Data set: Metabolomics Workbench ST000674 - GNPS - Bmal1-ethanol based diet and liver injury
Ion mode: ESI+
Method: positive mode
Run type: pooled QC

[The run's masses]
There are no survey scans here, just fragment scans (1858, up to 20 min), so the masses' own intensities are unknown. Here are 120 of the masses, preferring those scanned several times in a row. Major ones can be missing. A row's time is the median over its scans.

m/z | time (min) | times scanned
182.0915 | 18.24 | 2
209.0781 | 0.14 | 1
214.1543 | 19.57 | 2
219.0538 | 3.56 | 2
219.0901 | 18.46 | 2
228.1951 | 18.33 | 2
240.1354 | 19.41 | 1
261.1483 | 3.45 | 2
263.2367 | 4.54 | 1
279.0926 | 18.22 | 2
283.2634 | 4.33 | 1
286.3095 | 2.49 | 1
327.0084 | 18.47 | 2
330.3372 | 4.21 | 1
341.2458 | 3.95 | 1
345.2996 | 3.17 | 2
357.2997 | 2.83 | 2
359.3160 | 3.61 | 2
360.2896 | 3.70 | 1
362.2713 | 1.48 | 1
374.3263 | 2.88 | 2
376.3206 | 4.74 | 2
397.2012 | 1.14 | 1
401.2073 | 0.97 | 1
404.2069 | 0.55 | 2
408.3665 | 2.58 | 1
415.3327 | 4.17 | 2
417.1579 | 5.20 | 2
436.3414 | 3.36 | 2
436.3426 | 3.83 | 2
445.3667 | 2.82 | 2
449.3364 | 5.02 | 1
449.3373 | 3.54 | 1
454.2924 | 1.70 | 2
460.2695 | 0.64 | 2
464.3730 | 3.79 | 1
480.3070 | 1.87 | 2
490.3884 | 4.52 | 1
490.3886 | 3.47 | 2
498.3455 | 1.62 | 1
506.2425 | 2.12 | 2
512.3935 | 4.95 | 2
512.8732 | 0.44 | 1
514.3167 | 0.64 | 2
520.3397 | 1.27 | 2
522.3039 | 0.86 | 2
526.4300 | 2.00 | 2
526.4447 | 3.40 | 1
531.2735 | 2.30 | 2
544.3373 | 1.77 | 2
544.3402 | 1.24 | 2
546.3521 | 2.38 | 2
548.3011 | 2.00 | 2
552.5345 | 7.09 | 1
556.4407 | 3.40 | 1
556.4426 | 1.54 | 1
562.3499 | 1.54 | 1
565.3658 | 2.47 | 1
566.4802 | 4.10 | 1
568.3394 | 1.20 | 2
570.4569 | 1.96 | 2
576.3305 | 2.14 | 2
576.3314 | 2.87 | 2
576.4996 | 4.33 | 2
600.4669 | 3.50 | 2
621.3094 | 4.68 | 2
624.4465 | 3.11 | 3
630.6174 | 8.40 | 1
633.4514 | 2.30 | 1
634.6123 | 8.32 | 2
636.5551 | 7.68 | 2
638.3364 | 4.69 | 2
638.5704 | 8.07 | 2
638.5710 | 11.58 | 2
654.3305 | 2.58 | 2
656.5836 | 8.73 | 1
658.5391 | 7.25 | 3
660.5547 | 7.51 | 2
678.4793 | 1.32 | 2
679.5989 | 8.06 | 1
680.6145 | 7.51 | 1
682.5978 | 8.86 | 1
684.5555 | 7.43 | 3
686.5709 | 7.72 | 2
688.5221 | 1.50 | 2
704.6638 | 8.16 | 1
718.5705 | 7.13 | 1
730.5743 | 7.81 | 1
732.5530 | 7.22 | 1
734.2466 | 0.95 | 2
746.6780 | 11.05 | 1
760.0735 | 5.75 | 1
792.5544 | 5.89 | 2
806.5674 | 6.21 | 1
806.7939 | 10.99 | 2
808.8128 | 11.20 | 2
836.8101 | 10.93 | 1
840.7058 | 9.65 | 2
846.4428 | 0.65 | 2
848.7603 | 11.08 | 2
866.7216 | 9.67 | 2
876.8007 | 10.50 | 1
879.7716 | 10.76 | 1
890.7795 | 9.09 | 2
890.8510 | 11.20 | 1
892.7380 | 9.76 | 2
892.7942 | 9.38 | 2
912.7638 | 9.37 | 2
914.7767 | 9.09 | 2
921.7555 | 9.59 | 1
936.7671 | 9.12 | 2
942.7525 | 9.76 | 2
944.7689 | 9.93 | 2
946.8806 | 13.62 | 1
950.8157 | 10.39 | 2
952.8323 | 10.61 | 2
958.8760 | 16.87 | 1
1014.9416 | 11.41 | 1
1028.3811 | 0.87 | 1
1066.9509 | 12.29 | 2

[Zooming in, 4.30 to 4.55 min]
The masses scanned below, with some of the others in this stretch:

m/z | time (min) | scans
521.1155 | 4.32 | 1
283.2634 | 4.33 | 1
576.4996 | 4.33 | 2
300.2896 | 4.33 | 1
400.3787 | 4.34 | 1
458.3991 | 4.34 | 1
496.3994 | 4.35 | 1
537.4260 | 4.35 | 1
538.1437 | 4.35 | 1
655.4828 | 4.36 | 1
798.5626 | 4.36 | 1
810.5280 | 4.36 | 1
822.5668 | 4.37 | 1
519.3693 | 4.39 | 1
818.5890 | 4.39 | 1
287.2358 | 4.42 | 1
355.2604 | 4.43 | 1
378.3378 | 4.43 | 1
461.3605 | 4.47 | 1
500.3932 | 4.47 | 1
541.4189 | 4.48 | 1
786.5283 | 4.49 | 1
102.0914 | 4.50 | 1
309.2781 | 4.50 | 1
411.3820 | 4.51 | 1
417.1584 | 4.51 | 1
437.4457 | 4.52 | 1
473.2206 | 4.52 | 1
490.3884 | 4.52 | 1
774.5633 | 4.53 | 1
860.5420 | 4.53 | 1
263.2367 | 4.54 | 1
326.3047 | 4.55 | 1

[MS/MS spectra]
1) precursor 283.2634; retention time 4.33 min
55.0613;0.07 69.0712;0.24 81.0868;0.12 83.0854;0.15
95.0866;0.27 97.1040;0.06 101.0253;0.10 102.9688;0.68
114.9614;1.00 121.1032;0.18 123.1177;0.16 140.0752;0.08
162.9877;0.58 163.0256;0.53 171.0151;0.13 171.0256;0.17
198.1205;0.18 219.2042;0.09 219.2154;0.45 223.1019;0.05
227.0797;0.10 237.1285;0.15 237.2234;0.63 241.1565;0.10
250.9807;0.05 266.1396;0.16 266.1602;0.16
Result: Neutral losses: C2H6O to 237.2234. Small ions: 123.1177 C9H15+, 83.0854 C6H11+. Formula: undetermined. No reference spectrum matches.

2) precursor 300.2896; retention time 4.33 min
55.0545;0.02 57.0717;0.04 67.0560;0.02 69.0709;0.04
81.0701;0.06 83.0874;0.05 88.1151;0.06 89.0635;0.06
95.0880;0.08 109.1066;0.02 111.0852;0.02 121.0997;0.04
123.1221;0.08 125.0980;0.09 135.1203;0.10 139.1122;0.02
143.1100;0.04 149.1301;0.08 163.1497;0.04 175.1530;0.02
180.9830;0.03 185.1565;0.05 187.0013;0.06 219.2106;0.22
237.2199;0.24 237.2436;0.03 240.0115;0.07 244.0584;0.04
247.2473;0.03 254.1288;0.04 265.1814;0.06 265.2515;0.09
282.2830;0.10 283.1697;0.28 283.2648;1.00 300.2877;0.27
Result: Neutral losses: NH3 to 283.2648. Tentative composition C18H38NO2+. This spectrum alone may not be enough to confirm it. (p = 0.54)

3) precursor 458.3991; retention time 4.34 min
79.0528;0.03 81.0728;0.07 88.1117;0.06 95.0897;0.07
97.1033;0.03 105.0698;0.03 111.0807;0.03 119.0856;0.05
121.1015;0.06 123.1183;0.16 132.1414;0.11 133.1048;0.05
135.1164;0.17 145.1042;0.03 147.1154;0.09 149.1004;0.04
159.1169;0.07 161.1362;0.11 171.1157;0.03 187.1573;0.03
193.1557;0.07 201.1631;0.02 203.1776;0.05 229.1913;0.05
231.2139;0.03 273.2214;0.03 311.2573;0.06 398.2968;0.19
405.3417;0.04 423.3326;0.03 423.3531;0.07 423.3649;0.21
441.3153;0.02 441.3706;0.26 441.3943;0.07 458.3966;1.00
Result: Neutral losses: H2O + NH3 to 423.3649. Small ions: 159.1169 C12H15+, 135.1164 C10H15+, 121.1015 C9H13+, 119.0856 C9H11+, 88.1117 C5H14N+. Formula: undetermined. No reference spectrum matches.

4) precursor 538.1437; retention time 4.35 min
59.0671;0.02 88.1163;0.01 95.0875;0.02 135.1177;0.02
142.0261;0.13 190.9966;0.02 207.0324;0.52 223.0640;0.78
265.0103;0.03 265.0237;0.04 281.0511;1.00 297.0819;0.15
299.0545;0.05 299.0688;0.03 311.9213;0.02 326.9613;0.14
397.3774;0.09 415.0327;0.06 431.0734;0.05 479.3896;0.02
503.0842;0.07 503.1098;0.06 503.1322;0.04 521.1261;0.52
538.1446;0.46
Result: Reads as siloxane background ion. (p = 0.95)

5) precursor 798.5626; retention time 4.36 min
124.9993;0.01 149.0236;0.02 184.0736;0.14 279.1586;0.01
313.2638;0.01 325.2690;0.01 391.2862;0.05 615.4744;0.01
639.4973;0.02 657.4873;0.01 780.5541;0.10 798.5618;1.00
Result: Neutral losses: H2O to 780.5541. C44H81NO9P+; most likely C44H80NO9P as [M+H]+. No structure assigned. (p = 0.88)

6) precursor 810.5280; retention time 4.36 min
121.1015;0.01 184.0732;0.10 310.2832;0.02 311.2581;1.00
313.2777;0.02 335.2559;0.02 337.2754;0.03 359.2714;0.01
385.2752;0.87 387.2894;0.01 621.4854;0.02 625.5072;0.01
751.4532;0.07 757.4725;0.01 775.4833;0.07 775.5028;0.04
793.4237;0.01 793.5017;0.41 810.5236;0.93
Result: Neutral losses: NH3 to 793.5017. Formula: undetermined. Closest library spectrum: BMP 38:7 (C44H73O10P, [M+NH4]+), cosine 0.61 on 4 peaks; too weak to name it.

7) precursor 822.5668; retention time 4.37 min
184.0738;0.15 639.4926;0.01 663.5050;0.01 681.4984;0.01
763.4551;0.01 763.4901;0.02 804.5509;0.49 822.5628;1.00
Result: Tentative composition C46H81NO9P+. A better scan would help confirm this.

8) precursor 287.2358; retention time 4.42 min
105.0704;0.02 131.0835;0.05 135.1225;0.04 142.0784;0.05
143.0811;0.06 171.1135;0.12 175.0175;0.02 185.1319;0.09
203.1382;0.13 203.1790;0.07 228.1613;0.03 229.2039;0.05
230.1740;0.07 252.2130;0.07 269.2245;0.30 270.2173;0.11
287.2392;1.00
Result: Tentative composition C20H31O+. A better scan would help confirm this.

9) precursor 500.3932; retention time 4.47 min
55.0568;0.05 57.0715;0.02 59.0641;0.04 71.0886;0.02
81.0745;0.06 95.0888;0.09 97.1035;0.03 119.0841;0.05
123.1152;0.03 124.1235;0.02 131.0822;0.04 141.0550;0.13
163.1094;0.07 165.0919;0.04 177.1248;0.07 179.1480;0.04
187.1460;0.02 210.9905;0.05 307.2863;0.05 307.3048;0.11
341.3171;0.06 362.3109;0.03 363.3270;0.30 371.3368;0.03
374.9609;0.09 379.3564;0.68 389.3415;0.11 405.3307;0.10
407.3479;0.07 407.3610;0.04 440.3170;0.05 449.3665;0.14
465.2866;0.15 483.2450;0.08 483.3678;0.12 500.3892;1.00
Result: Neutral losses: NH3 to 483.3678. Small ions: 165.0919 C10H13O2+, 141.0550 C7H9O3+. Formula: undetermined. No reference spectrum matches.

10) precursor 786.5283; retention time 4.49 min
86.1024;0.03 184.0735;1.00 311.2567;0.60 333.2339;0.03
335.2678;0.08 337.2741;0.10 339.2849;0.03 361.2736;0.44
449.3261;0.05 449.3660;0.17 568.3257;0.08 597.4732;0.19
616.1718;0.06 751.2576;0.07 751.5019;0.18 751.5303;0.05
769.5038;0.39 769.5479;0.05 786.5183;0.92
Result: Neutral losses: NH3 to 769.5038. Peaks explained: 769.5038 C42H74O10P+, 597.4732 C35H65O7+, 568.3257 C26H51NO10P+, 361.2736 C23H37O3+, 337.2741 C21H37O3+, 184.0735 C5H15NO4P+. Tentative composition C42H77NO10P+. (p = 0.76)

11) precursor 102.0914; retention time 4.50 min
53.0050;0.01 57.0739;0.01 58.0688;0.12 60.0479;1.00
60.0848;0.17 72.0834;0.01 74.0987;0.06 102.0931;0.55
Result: Tentative composition C5H12NO+.

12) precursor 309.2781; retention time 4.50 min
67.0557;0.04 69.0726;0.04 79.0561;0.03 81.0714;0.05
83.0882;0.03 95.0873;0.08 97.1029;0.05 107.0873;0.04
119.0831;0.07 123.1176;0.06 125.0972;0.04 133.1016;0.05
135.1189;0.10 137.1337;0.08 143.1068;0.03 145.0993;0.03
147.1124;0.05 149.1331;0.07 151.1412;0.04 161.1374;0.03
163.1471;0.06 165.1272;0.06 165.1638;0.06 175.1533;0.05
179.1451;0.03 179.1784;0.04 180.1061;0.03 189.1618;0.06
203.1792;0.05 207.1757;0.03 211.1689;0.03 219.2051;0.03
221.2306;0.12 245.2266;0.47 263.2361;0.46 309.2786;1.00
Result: Neutral losses: C2H6O to 263.2361. C20H37O2+; most likely C20H36O2 as [M+H]+. No structure assigned. (p = 0.91) Likely class: Fatty Acyls. A better scan would help confirm this.

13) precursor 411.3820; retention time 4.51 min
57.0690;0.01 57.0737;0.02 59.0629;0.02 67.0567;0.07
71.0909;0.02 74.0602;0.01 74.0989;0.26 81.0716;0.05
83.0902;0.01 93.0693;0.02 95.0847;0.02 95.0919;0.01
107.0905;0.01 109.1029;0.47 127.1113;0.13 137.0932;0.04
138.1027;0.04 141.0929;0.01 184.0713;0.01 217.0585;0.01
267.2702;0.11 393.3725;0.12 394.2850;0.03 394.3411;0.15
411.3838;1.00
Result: Neutral losses: H2O to 393.3725. Composition C26H51O3+; not identified further. A better scan would help confirm this.

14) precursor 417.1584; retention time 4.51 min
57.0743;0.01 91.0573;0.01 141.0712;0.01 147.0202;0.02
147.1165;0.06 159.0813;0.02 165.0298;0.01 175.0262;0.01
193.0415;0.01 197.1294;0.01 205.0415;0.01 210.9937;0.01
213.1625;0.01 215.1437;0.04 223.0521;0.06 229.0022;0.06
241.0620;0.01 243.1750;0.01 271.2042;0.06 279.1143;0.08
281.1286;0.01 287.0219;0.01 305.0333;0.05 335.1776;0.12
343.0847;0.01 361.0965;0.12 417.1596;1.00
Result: Neutral losses: C4H8 to 361.0965. Peaks explained: 361.0965 C15H23O6P2+, 335.1776 C19H28O3P+, 279.1143 C15H20O3P+, 223.0521 C11H12O3P+. [M+H]+ of C19H30O6P2; best candidate, uncertain: CC(C)(C)c1ccc(OP2OCC3(COP(O)OC3)CO2)c(C(C)(C)C)c1. (p = 0.67). Likely class: Benzene and substituted derivatives.
Structure candidates for C19H30O6P2 [M+H]+, most likely first:
- CC(C)(C)c1ccc(OP2OCC3(COP(O)OC3)CO2)c(C(C)(C)C)c1: 67%
- none of these: 33%

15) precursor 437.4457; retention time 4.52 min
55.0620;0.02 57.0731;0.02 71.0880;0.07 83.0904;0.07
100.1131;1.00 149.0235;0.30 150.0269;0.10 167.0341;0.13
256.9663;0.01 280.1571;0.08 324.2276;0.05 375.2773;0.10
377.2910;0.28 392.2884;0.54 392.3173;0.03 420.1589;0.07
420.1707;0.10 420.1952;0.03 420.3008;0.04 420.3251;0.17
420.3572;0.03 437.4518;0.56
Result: Tentative composition C28H57N2O+. A better scan would help confirm this.

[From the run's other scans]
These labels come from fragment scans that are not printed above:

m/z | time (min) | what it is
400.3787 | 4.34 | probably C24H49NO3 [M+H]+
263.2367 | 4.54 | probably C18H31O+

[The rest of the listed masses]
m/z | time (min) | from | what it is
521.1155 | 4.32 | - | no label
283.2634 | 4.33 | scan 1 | no label
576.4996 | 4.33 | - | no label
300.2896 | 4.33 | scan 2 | tentatively C18H38NO2+
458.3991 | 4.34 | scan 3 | no label
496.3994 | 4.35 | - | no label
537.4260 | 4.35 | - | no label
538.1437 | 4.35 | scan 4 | probably a siloxane background ion
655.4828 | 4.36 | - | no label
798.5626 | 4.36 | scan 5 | probably C44H80NO9P [M+H]+
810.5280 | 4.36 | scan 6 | no label
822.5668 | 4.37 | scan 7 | tentatively C46H81NO9P+
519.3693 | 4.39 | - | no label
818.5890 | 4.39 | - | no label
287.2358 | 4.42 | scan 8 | tentatively C20H31O+
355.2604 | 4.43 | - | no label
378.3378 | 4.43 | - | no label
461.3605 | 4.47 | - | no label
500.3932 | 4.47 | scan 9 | no label
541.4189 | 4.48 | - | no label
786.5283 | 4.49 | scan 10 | tentatively C42H77NO10P+
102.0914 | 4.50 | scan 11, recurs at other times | tentatively C5H12NO+ (perhaps background, or a peak's tail)
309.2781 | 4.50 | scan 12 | probably C20H36O2 [M+H]+
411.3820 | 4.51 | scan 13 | probably C26H51O3+
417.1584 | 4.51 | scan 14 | tentatively CC(C)(C)c1ccc(OP2OCC3(COP(O)OC3)CO2)c(C(C)(C)C)c1, C19H30O6P2 [M+H]+, usually a lab contaminant
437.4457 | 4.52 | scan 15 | tentatively C28H57N2O+
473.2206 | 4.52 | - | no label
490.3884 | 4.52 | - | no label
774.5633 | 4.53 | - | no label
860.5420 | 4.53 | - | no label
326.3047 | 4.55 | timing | probably [M+NH4]+ of the molecule that gives 309.2781 (C20H36O2)

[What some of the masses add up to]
- At 4.50 min, 2 masses probably come from one molecule, C20H36O2: 309.2781 [M+H]+ and 326.3047 [M+NH4]+.